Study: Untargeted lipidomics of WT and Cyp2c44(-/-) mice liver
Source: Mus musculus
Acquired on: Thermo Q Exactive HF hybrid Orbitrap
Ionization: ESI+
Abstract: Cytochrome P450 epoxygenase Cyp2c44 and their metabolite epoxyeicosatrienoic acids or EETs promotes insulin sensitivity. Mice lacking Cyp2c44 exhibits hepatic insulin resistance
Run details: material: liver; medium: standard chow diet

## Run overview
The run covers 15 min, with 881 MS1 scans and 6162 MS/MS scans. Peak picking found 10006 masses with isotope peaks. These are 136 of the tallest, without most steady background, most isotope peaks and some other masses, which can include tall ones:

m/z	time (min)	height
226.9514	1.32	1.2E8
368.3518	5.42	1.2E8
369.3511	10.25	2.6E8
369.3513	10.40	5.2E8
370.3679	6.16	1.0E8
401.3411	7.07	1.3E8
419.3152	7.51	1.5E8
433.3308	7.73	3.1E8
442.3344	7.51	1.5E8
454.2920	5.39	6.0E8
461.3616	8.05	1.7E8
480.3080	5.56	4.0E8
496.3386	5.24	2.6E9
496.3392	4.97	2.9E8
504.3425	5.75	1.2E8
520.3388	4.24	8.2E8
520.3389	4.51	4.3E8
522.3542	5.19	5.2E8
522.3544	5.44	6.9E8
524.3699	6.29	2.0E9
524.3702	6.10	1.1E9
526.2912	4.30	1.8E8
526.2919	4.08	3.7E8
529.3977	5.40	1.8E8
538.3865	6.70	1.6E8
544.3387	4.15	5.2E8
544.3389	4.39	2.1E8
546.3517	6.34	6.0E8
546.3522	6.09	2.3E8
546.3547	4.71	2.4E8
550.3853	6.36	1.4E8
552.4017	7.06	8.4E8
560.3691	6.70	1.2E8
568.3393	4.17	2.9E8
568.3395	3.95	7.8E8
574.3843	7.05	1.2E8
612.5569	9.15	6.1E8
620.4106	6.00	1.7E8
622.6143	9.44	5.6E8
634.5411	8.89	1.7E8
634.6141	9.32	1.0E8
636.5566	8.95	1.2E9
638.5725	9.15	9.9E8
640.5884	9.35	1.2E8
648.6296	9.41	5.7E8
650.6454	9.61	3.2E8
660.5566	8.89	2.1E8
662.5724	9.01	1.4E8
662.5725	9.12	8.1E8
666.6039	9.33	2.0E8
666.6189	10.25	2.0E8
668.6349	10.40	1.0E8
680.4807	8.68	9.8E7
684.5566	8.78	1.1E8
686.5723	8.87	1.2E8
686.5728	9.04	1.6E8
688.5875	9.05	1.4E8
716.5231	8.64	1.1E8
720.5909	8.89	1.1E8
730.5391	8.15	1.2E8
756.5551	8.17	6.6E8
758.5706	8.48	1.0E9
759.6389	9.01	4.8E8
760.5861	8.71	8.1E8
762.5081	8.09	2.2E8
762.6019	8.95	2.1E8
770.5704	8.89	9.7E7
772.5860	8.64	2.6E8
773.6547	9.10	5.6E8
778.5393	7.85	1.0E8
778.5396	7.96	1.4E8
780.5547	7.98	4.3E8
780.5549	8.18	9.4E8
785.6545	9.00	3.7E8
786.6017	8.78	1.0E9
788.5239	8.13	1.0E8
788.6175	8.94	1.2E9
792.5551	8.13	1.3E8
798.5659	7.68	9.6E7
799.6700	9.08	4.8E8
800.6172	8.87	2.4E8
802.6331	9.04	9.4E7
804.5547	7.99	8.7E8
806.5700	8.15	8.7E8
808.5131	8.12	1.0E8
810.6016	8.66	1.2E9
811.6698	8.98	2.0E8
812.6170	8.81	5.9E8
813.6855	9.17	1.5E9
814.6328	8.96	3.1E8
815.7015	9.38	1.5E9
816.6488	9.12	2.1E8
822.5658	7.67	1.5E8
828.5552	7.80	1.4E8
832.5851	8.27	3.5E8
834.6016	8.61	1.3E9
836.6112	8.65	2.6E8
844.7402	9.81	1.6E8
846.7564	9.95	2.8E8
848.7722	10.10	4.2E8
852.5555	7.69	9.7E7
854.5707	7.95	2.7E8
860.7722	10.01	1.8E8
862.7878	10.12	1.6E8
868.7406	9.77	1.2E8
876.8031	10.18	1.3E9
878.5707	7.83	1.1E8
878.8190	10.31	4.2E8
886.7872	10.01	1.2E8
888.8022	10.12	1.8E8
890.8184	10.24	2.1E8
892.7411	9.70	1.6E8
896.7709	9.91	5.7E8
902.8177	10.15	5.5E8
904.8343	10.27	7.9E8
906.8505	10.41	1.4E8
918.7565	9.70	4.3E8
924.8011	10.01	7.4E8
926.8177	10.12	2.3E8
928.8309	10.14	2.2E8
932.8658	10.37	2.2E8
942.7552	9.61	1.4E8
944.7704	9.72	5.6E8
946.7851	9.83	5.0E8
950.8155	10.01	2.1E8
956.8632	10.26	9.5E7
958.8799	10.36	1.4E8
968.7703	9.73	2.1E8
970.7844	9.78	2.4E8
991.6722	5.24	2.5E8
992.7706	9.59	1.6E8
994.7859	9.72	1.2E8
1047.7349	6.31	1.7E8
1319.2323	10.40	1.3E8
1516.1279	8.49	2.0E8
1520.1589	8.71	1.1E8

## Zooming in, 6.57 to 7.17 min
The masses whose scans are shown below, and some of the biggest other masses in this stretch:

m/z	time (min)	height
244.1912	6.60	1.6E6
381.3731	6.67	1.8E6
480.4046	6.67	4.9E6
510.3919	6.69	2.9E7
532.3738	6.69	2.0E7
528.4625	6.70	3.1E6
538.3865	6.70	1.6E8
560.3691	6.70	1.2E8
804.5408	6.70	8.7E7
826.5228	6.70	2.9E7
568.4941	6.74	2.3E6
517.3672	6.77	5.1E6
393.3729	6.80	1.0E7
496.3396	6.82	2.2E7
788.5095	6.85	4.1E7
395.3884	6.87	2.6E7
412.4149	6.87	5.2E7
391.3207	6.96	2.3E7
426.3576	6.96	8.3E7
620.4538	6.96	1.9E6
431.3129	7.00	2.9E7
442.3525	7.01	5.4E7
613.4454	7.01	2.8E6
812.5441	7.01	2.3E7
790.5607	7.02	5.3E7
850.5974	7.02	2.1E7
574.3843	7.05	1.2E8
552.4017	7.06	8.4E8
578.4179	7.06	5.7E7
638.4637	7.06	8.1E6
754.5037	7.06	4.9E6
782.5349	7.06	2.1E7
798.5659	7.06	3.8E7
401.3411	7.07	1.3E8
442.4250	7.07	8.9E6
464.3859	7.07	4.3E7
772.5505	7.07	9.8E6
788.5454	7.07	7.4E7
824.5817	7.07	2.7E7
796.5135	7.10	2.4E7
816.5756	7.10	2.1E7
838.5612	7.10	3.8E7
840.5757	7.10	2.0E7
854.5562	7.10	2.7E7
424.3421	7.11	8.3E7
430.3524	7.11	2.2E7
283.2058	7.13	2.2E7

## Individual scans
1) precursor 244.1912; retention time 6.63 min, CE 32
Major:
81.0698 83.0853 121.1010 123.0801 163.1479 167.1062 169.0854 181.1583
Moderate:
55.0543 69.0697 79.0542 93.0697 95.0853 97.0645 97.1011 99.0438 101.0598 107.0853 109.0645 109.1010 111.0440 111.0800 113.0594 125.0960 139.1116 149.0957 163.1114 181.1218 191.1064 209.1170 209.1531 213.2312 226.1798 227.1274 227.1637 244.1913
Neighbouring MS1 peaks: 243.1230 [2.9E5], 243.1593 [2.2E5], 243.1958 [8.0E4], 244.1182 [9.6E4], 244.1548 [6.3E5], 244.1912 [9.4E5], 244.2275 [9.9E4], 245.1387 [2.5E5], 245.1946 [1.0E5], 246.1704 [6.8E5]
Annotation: The ion is C13H26NO3+.
Annotated peaks:
55.0543 C4H7+
69.0697 C5H9+
79.0542 C6H7+
81.0698 C6H9+
83.0853 C6H11+
93.0697 C7H9+
95.0853 C7H11+
97.0645 C6H9O+
97.1011 C7H13+
99.0438 C5H7O2+
101.0598 C5H9O2+
107.0853 C8H11+
109.0645 C7H9O+
109.1010 C8H13+
111.0440 C6H7O2+
111.0800 C7H11O+
113.0594 C6H9O2+
125.0960 C8H13O+
139.1116 C9H15O+
149.0957 C10H13O+
163.1114 C11H15O+
163.1479 C12H19+
167.1062 C10H15O2+
181.1218 C11H17O2+
181.1583 C12H21O+ loss of CH5NO2
209.1531 C13H21O2+ loss of H2O + NH3
226.1798 C13H24NO2+ loss of H2O
227.1637 C13H23O3+ loss of NH3
244.1913 C13H26NO3+ (precursor)

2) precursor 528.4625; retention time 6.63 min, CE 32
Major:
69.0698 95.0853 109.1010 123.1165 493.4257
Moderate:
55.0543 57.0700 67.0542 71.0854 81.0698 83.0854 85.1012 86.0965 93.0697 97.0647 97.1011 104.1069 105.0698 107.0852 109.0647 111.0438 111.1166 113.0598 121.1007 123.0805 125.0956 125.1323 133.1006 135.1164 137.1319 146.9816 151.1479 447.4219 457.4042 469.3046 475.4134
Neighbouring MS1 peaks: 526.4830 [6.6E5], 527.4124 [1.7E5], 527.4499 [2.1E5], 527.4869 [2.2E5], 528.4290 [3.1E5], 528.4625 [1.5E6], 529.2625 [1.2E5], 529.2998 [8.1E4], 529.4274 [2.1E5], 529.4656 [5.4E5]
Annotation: Ion C31H62NO5+, likely [M+NH4]+ of C31H58O5; structure open.
Annotated peaks:
55.0543 C4H7+
57.0700 C4H9+
67.0542 C5H7+
69.0698 C5H9+
71.0854 C5H11+
81.0698 C6H9+
83.0854 C6H11+
85.1012 C6H13+
93.0697 C7H9+
95.0853 C7H11+
97.0647 C6H9O+
97.1011 C7H13+
105.0698 C8H9+
107.0852 C8H11+
109.0647 C7H9O+
109.1010 C8H13+
111.0438 C6H7O2+
111.1166 C8H15+
113.0598 C6H9O2+
125.0956 C8H13O+
125.1323 C9H17+
133.1006 C10H13+
135.1164 C10H15+
137.1319 C10H17+
151.1479 C11H19+
457.4042 C31H53O2+
475.4134 C31H55O3+ loss of 2 H2O + NH3
493.4257 C31H57O4+ loss of H2O + NH3

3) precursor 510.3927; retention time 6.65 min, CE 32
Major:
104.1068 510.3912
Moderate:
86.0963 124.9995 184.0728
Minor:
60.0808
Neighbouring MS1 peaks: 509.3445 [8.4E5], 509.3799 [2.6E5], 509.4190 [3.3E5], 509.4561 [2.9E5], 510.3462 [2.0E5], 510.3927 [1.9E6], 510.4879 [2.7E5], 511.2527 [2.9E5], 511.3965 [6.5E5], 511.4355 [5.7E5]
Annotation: Ion C26H57NO6P+, likely [M+H]+ of C26H56NO6P; structure open. Class: Glycerophospholipids.
Annotated peaks:
60.0808 C3H10N+
86.0963 C5H12N+
104.1068 C5H14NO+
124.9995 C2H6O4P+
184.0728 C5H15NO4P+
510.3912 C26H57NO6P+ (precursor)

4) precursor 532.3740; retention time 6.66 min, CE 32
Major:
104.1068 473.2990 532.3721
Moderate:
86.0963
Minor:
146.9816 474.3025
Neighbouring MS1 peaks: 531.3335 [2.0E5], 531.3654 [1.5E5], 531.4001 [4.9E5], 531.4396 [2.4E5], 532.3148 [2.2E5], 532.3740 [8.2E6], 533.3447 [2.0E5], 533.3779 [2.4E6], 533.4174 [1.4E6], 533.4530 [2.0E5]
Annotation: Comes out with scan 3, and together they fit one molecule, C26H56NO6P, as [M+H]+ there and [M+Na]+ here. C26H56NO6P, seen as [M+Na]+: LPC O-18:0. Branching and the place of the chain on the backbone are not determined. Class: ether lysophosphatidylcholine.
Annotated peaks:
86.0963 C5H12N+
104.1068 C5H14NO+
146.9816 C2H5NaO4P+
473.2990 C23H47NaO6P+ loss of C3H9N
532.3721 C26H56NNaO6P+ (precursor)

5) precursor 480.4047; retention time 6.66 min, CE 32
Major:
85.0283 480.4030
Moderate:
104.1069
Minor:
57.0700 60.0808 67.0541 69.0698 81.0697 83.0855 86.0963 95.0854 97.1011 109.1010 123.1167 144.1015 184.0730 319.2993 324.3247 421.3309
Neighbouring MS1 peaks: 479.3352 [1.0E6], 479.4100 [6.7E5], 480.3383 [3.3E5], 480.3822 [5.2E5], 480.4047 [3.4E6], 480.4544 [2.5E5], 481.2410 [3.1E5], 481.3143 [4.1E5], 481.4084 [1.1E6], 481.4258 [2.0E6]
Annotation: CAR 22:2, C29H53NO4, [M+H]+; acylcarnitine by its class-specific fragments.
Annotated peaks:
60.0808 C3H10N+
69.0698 C5H9+
81.0697 C6H9+
83.0855 C6H11+
85.0283 C4H5O2+
95.0854 C7H11+
104.1069 C5H14NO+
109.1010 C8H13+
319.2993 C22H39O+
421.3309 C26H45O4+ loss of C3H9N
480.4030 C29H54NO4+ (precursor)

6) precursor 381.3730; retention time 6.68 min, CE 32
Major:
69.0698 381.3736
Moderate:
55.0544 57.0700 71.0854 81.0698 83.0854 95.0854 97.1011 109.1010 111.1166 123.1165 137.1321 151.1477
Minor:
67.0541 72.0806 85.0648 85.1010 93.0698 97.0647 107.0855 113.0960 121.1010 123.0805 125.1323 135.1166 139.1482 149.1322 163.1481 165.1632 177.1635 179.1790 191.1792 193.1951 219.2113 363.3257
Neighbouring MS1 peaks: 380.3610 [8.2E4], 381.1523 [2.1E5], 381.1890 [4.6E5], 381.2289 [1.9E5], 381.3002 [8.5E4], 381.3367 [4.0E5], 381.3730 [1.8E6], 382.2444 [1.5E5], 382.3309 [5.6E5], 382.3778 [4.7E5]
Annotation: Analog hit: FA 22:1 | [M+H]+ | delta +42.0470 | +C3H6. Formula C25H48O2, [M+H]+. Likely change: C3H6 more (longer chain). The link is tentative.
Annotated peaks:
55.0544 C4H7+
57.0700 C4H9+
67.0541 C5H7+
69.0698 C5H9+
71.0854 C5H11+
81.0698 C6H9+
83.0854 C6H11+
85.0648 C5H9O+
85.1010 C6H13+
93.0698 C7H9+
95.0854 C7H11+
97.0647 C6H9O+
97.1011 C7H13+
107.0855 C8H11+
109.1010 C8H13+
111.1166 C8H15+
113.0960 C7H13O+
125.1323 C9H17+
135.1166 C10H15+
137.1321 C10H17+
139.1482 C10H19+
149.1322 C11H17+
151.1477 C11H19+
163.1481 C12H19+
165.1632 C12H21+
177.1635 C13H21+
179.1790 C13H23+
191.1792 C14H23+
193.1951 C14H25+
381.3736 C25H49O2+ (precursor)

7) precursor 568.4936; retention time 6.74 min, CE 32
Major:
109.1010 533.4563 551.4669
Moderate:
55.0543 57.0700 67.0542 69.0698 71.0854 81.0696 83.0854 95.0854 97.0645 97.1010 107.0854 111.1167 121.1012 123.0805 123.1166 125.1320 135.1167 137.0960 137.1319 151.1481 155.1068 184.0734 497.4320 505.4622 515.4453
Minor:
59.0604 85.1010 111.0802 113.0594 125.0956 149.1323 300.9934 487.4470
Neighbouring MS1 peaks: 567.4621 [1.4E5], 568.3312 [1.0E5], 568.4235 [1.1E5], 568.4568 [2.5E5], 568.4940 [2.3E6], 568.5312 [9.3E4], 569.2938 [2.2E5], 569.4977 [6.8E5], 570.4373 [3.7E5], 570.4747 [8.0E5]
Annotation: Ion C34H66NO5+, likely [M+NH4]+ of C34H62O5; structure open.
Annotated peaks:
55.0543 C4H7+
57.0700 C4H9+
67.0542 C5H7+
69.0698 C5H9+
71.0854 C5H11+
81.0696 C6H9+
83.0854 C6H11+
85.1010 C6H13+
95.0854 C7H11+
97.0645 C6H9O+
97.1010 C7H13+
107.0854 C8H11+
109.1010 C8H13+
111.0802 C7H11O+
111.1167 C8H15+
113.0594 C6H9O2+
125.0956 C8H13O+
125.1320 C9H17+
135.1167 C10H15+
137.0960 C9H13O+
137.1319 C10H17+
149.1323 C11H17+
151.1481 C11H19+
155.1068 C9H15O2+
487.4470 C33H59O2+
497.4320 C34H57O2+
505.4622 C33H61O3+ loss of CH5NO2
515.4453 C34H59O3+ loss of 2 H2O + NH3
533.4563 C34H61O4+ loss of H2O + NH3
551.4669 C34H63O5+ loss of NH3

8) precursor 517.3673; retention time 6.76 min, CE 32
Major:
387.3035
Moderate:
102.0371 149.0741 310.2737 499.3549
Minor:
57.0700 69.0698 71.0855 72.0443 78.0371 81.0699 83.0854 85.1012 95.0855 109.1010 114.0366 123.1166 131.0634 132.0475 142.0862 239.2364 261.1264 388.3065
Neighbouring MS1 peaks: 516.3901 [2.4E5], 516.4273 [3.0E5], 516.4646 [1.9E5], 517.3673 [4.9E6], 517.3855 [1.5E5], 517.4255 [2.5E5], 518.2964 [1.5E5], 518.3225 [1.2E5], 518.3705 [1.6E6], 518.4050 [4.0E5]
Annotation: Ion C27H53N2O5S+, likely [M+H]+ of C27H52N2O5S; structure open.
Candidates for C27H52N2O5S [M+H]+, with the chance of each:
CCCCCCCCCCCCCCCC(=O)SCCNC(=O)CCNC(=O)C(O)C(C)(C)CO (in silico) (14%)
CC(C)CCCCCCCCCCCCC(=O)SCCNC(=O)CCNC(=O)C(O)C(C)(C)CO (in silico) (3%)
something else (83%)
Annotated peaks:
57.0700 C4H9+
69.0698 C5H9+
71.0855 C5H11+
72.0443 C3H6NO+
78.0371 C2H8NS+
81.0699 C6H9+
83.0854 C6H11+
95.0855 C7H11+
102.0371 C4H8NS+
109.1010 C8H13+
131.0634 C5H11N2S+
132.0475 C5H10NOS+
149.0741 C5H13N2OS+
239.2364 C16H31O+
310.2737 C19H36NO2+
387.3035 C21H43N2O2S+
499.3549 C27H51N2O4S+ loss of H2O

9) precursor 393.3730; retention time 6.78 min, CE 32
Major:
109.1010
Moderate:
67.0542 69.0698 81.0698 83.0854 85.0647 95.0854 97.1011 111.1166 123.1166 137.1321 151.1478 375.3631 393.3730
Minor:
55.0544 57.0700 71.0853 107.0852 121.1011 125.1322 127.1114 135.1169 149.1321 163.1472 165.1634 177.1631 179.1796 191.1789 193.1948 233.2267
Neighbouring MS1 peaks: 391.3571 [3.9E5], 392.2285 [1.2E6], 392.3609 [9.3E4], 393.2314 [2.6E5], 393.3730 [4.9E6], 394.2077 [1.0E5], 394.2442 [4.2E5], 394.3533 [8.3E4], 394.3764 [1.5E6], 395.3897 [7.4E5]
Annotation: The ion is C26H49O2+.
Annotated peaks:
55.0544 C4H7+
57.0700 C4H9+
67.0542 C5H7+
69.0698 C5H9+
71.0853 C5H11+
81.0698 C6H9+
83.0854 C6H11+
85.0647 C5H9O+
95.0854 C7H11+
97.1011 C7H13+
107.0852 C8H11+
109.1010 C8H13+
111.1166 C8H15+
125.1322 C9H17+
127.1114 C8H15O+
135.1169 C10H15+
137.1321 C10H17+
149.1321 C11H17+
151.1478 C11H19+
163.1472 C12H19+
165.1634 C12H21+
177.1631 C13H21+
191.1789 C14H23+
193.1948 C14H25+
233.2267 C17H29+
375.3631 C26H47O+ loss of H2O
393.3730 C26H49O2+ (precursor)

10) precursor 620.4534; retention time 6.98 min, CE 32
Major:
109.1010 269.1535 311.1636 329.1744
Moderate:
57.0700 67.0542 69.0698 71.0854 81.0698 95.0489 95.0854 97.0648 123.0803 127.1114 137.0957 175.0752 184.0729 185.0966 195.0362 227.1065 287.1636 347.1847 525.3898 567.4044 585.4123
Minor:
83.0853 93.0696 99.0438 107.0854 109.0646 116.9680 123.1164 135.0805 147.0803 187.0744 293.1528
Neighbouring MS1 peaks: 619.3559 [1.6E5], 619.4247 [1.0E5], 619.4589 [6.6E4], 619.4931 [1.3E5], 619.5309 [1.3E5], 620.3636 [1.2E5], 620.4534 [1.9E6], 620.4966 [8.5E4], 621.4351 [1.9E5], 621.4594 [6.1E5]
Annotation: Ion formula probably C36H62NO7+. Another ion of the same compound would help confirm this.
Annotated peaks:
57.0700 C4H9+
67.0542 C5H7+
69.0698 C5H9+
71.0854 C5H11+
81.0698 C6H9+
83.0853 C6H11+
93.0696 C7H9+
95.0489 C6H7O+
95.0854 C7H11+
97.0648 C6H9O+
99.0438 C5H7O2+
107.0854 C8H11+
109.0646 C7H9O+
109.1010 C8H13+
127.1114 C8H15O+
135.0805 C9H11O+
137.0957 C9H13O+
147.0803 C10H11O+
175.0752 C11H11O2+
185.0966 C13H13O+
187.0744 C12H11O2+
227.1065 C15H15O2+
269.1535 C18H21O2+
287.1636 C18H23O3+
293.1528 C20H21O2+
311.1636 C20H23O3+
329.1744 C20H25O4+
347.1847 C20H27O5+
525.3898 C34H53O4+
567.4044 C36H55O5+ loss of 2 H2O + NH3
585.4123 C36H57O6+ loss of H2O + NH3

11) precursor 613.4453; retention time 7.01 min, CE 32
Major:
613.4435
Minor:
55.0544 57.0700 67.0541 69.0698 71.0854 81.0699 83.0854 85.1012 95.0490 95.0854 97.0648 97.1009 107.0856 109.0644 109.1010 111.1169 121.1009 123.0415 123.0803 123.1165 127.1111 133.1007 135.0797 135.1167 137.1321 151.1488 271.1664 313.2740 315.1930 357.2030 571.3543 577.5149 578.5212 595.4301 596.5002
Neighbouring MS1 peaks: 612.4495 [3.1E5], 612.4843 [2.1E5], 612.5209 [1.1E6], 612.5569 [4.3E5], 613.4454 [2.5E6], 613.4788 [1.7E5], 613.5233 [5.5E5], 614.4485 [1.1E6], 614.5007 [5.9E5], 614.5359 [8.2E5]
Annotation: Ion formula probably C36H62NaO6+. Another ion of the same compound would help confirm this.
Annotated peaks:
55.0544 C4H7+
57.0700 C4H9+
67.0541 C5H7+
69.0698 C5H9+
71.0854 C5H11+
81.0699 C6H9+
83.0854 C6H11+
85.1012 C6H13+
95.0490 C6H7O+
95.0854 C7H11+
97.0648 C6H9O+
97.1009 C7H13+
107.0856 C8H11+
109.0644 C7H9O+
109.1010 C8H13+
111.1169 C8H15+
123.0415 C5H8NaO2+
127.1111 C8H15O+
133.1007 C10H13+
135.0797 C9H11O+
135.1167 C10H15+
137.1321 C10H17+
151.1488 C11H19+
271.1664 C16H24NaO2+
313.2740 C19H37O3+
357.2030 C20H30NaO4+
595.4301 C36H60NaO5+ loss of H2O
613.4435 C36H62NaO6+ (precursor)

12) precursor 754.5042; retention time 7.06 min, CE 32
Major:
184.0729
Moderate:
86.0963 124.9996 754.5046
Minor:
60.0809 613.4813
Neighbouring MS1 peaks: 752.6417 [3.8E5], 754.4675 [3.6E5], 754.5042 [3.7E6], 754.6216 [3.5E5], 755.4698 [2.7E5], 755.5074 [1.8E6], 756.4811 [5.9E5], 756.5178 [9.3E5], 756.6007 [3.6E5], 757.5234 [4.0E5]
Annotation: Tentative formulas, best first: C41H73NO9P+, score 0.35. Small ions: 86.0963 C5H12N+.

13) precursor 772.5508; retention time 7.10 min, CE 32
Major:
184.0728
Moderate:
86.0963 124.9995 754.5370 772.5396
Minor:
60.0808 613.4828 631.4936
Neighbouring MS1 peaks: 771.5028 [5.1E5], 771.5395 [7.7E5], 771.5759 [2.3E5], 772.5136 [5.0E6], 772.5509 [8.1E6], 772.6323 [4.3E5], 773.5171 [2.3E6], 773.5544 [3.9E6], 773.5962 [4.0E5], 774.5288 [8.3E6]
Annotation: Probably PC 34:3;O, C42H78NO9P, as [M+H]+.
Annotated peaks:
86.0963 C5H12N+
124.9995 C2H6O4P+
184.0728 C5H15NO4P+
631.4936 C39H67O6+
754.5370 C42H77NO8P+ loss of H2O
772.5396 C42H79NO9P+ (precursor)

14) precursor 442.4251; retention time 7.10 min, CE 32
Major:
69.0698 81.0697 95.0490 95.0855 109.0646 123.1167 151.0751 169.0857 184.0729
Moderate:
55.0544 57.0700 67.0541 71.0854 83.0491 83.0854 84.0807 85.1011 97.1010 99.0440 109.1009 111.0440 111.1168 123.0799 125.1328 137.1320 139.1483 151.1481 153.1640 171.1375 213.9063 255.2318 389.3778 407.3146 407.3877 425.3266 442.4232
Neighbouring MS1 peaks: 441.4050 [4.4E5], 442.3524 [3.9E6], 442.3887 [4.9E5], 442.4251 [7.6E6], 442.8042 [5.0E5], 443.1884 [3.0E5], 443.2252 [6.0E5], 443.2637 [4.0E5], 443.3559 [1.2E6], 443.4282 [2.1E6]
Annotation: Tentative formulas, best first: C27H56NO3+, score 0.79. The first would be C27H55NO3 as [M+H]+. Assuming C27H56NO3+: fragment formulas: 407.3877 C27H51O2+, 389.3778 C27H49O+, 255.2318 C16H31O2+, 171.1375 C10H19O2+, 153.1640 C11H21+, 151.1481 C11H19+, 139.1483 C10H19+, 137.1320 C10H17+, 125.1328 C9H17+, 111.1168 C8H15+, 111.0440 C6H7O2+, 109.1009 C8H13+, 109.0646 C7H9O+, 99.0440 C5H7O2+, 97.1010 C7H13+, 95.0855 C7H11+, 95.0490 C6H7O+, 85.1011 C6H13+, 84.0807 C5H10N+, 83.0854 C6H11+, 83.0491 C5H7O+, 81.0697 C6H9+, 71.0854 C5H11+, 69.0698 C5H9+, 67.0541 C5H7+, 57.0700 C4H9+, 55.0544 C4H7+. Precursor loses H2O + NH3 to 407.3877.

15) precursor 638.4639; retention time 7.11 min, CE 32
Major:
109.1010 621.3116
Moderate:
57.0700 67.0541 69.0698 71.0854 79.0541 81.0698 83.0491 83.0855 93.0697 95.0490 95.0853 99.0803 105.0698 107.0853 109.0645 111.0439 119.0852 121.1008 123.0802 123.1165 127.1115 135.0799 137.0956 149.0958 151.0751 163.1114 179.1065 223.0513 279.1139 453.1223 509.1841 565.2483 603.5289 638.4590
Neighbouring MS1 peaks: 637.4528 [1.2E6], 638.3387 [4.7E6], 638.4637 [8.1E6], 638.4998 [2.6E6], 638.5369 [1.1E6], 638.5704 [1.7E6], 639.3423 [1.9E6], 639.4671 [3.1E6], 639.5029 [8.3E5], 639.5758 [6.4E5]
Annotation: Ion C36H64NO8+, likely [M+NH4]+ of C36H60O8; structure open. The spectrum may be mixed.
Annotated peaks:
57.0700 C4H9+
67.0541 C5H7+
69.0698 C5H9+
71.0854 C5H11+
79.0541 C6H7+
81.0698 C6H9+
83.0491 C5H7O+
83.0855 C6H11+
93.0697 C7H9+
95.0490 C6H7O+
95.0853 C7H11+
99.0803 C6H11O+
105.0698 C8H9+
107.0853 C8H11+
109.0645 C7H9O+
109.1010 C8H13+
111.0439 C6H7O2+
119.0852 C9H11+
127.1115 C8H15O+
135.0799 C9H11O+
137.0956 C9H13O+
149.0958 C10H13O+
151.0751 C9H11O2+
163.1114 C11H15O+
179.1065 C11H15O2+
638.4590 C36H64NO8+ (precursor)

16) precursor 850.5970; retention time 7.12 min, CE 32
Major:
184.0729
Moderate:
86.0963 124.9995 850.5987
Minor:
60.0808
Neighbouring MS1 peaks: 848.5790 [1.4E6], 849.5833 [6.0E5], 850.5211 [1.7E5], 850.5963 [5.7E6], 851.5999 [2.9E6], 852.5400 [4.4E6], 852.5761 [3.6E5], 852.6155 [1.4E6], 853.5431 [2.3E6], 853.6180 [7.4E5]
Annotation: Tentatively the lipid PC 40:6;O (C48H84NO9P, [M+H]+).
Annotated peaks:
60.0808 C3H10N+
86.0963 C5H12N+
124.9995 C2H6O4P+
184.0729 C5H15NO4P+
850.5987 C48H85NO9P+ (precursor)

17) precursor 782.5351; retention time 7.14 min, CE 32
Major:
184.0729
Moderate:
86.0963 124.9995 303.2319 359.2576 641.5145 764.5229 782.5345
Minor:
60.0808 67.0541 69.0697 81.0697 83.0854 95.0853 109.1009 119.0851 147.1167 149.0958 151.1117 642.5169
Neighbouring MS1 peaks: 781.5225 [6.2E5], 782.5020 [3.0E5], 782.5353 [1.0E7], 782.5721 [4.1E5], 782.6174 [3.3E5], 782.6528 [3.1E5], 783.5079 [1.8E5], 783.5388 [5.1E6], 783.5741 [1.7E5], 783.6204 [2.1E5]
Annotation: Ion formula probably C43H77NO9P+. Class: Glycerophospholipids. A better scan would help confirm this.
Annotated peaks:
60.0808 C3H10N+
69.0697 C5H9+
81.0697 C6H9+
83.0854 C6H11+
86.0963 C5H12N+
95.0853 C7H11+
124.9995 C2H6O4P+
147.1167 C11H15+
184.0729 C5H15NO4P+
303.2319 C20H31O2+
359.2576 C23H35O3+
641.5145 C41H69O5+
764.5229 C43H75NO8P+ loss of H2O
782.5345 C43H77NO9P+ (precursor)

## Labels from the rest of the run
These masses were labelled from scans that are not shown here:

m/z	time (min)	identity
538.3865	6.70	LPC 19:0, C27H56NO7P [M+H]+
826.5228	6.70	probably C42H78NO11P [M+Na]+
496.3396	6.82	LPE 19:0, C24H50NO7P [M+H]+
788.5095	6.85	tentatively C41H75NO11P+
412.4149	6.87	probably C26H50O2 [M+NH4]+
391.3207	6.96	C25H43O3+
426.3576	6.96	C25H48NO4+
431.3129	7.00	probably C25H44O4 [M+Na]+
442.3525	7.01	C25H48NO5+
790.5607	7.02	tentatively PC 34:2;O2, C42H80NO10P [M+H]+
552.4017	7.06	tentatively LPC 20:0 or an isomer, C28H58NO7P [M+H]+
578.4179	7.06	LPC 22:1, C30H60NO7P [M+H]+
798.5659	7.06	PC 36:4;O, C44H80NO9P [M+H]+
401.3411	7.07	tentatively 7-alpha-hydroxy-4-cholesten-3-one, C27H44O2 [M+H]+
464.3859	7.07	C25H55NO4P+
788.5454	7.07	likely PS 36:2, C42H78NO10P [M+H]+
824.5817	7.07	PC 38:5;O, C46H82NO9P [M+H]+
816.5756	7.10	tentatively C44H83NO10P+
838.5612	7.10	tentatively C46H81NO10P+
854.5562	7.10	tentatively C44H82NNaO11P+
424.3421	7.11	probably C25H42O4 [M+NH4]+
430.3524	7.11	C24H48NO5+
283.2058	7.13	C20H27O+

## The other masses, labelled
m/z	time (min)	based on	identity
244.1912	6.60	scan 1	C13H26NO3+
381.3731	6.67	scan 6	probably C25H48O2 [M+H]+
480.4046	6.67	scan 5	CAR 22:2, C29H53NO4 [M+H]+
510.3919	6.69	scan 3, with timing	probably [M+H]+ of the molecule that gives 532.3738 (putatively LPC O-18:0)
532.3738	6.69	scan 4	putatively LPC O-18:0, C26H56NO6P [M+Na]+
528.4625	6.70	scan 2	probably C31H58O5 [M+NH4]+
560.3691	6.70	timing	probably [M+Na]+ of the molecule that gives 538.3865 (LPC 19:0)
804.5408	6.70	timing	probably [M+H]+ of the molecule that gives 826.5228 (C42H78NO11P)
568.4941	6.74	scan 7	probably C34H62O5 [M+NH4]+
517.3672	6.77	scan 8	probably C27H52N2O5S [M+H]+
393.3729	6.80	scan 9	C26H49O2+
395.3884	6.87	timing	probably [M+H]+ of the molecule that gives 412.4149 (C26H50O2)
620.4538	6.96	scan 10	tentatively C36H62NO7+
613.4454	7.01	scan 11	tentatively C36H62NaO6+
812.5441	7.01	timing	probably [M+Na]+ of the molecule that gives 790.5607 (tentatively PC 34:2;O2)
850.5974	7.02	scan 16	tentatively PC 40:6;O, C48H84NO9P [M+H]+
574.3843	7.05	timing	probably [M+Na]+ of the molecule that gives 552.4017 (tentatively LPC 20:0 or an isomer)
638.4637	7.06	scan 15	probably C36H60O8 [M+NH4]+ (the spectrum may be mixed)
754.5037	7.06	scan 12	unknown
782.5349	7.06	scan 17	tentatively C43H77NO9P+
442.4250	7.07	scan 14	unknown
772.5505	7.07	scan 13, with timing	likely PC 34:3;O, C42H78NO9P [M+H]+, though it may just be [M+H-H2O]+ of the molecule that gives 790.5607 (tentatively PC 34:2;O2)
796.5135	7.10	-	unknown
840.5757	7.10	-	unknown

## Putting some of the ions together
- At 6.69 min, 2 masses probably come from one molecule, putatively LPC O-18:0 (C26H56NO6P): 532.3738 [M+Na]+ and 510.3919 [M+H]+.
- At 6.70 min, 2 masses probably come from one molecule, LPC 19:0 (C27H56NO7P): 538.3865 [M+H]+ and 560.3691 [M+Na]+.
- At 6.70 min, 2 masses probably come from one molecule, C42H78NO11P: 826.5228 [M+Na]+ and 804.5408 [M+H]+.
- At 6.87 min, 2 masses probably come from one molecule, C26H50O2: 412.4149 [M+NH4]+ and 395.3884 [M+H]+.
- At 7.02 min, 2 masses probably come from one molecule, tentatively PC 34:2;O2 (C42H80NO10P): 790.5607 [M+H]+ and 812.5441 [M+Na]+.
- At 7.06 min, 2 masses probably come from one molecule, tentatively LPC 20:0 or an isomer (C28H58NO7P): 552.4017 [M+H]+ and 574.3843 [M+Na]+.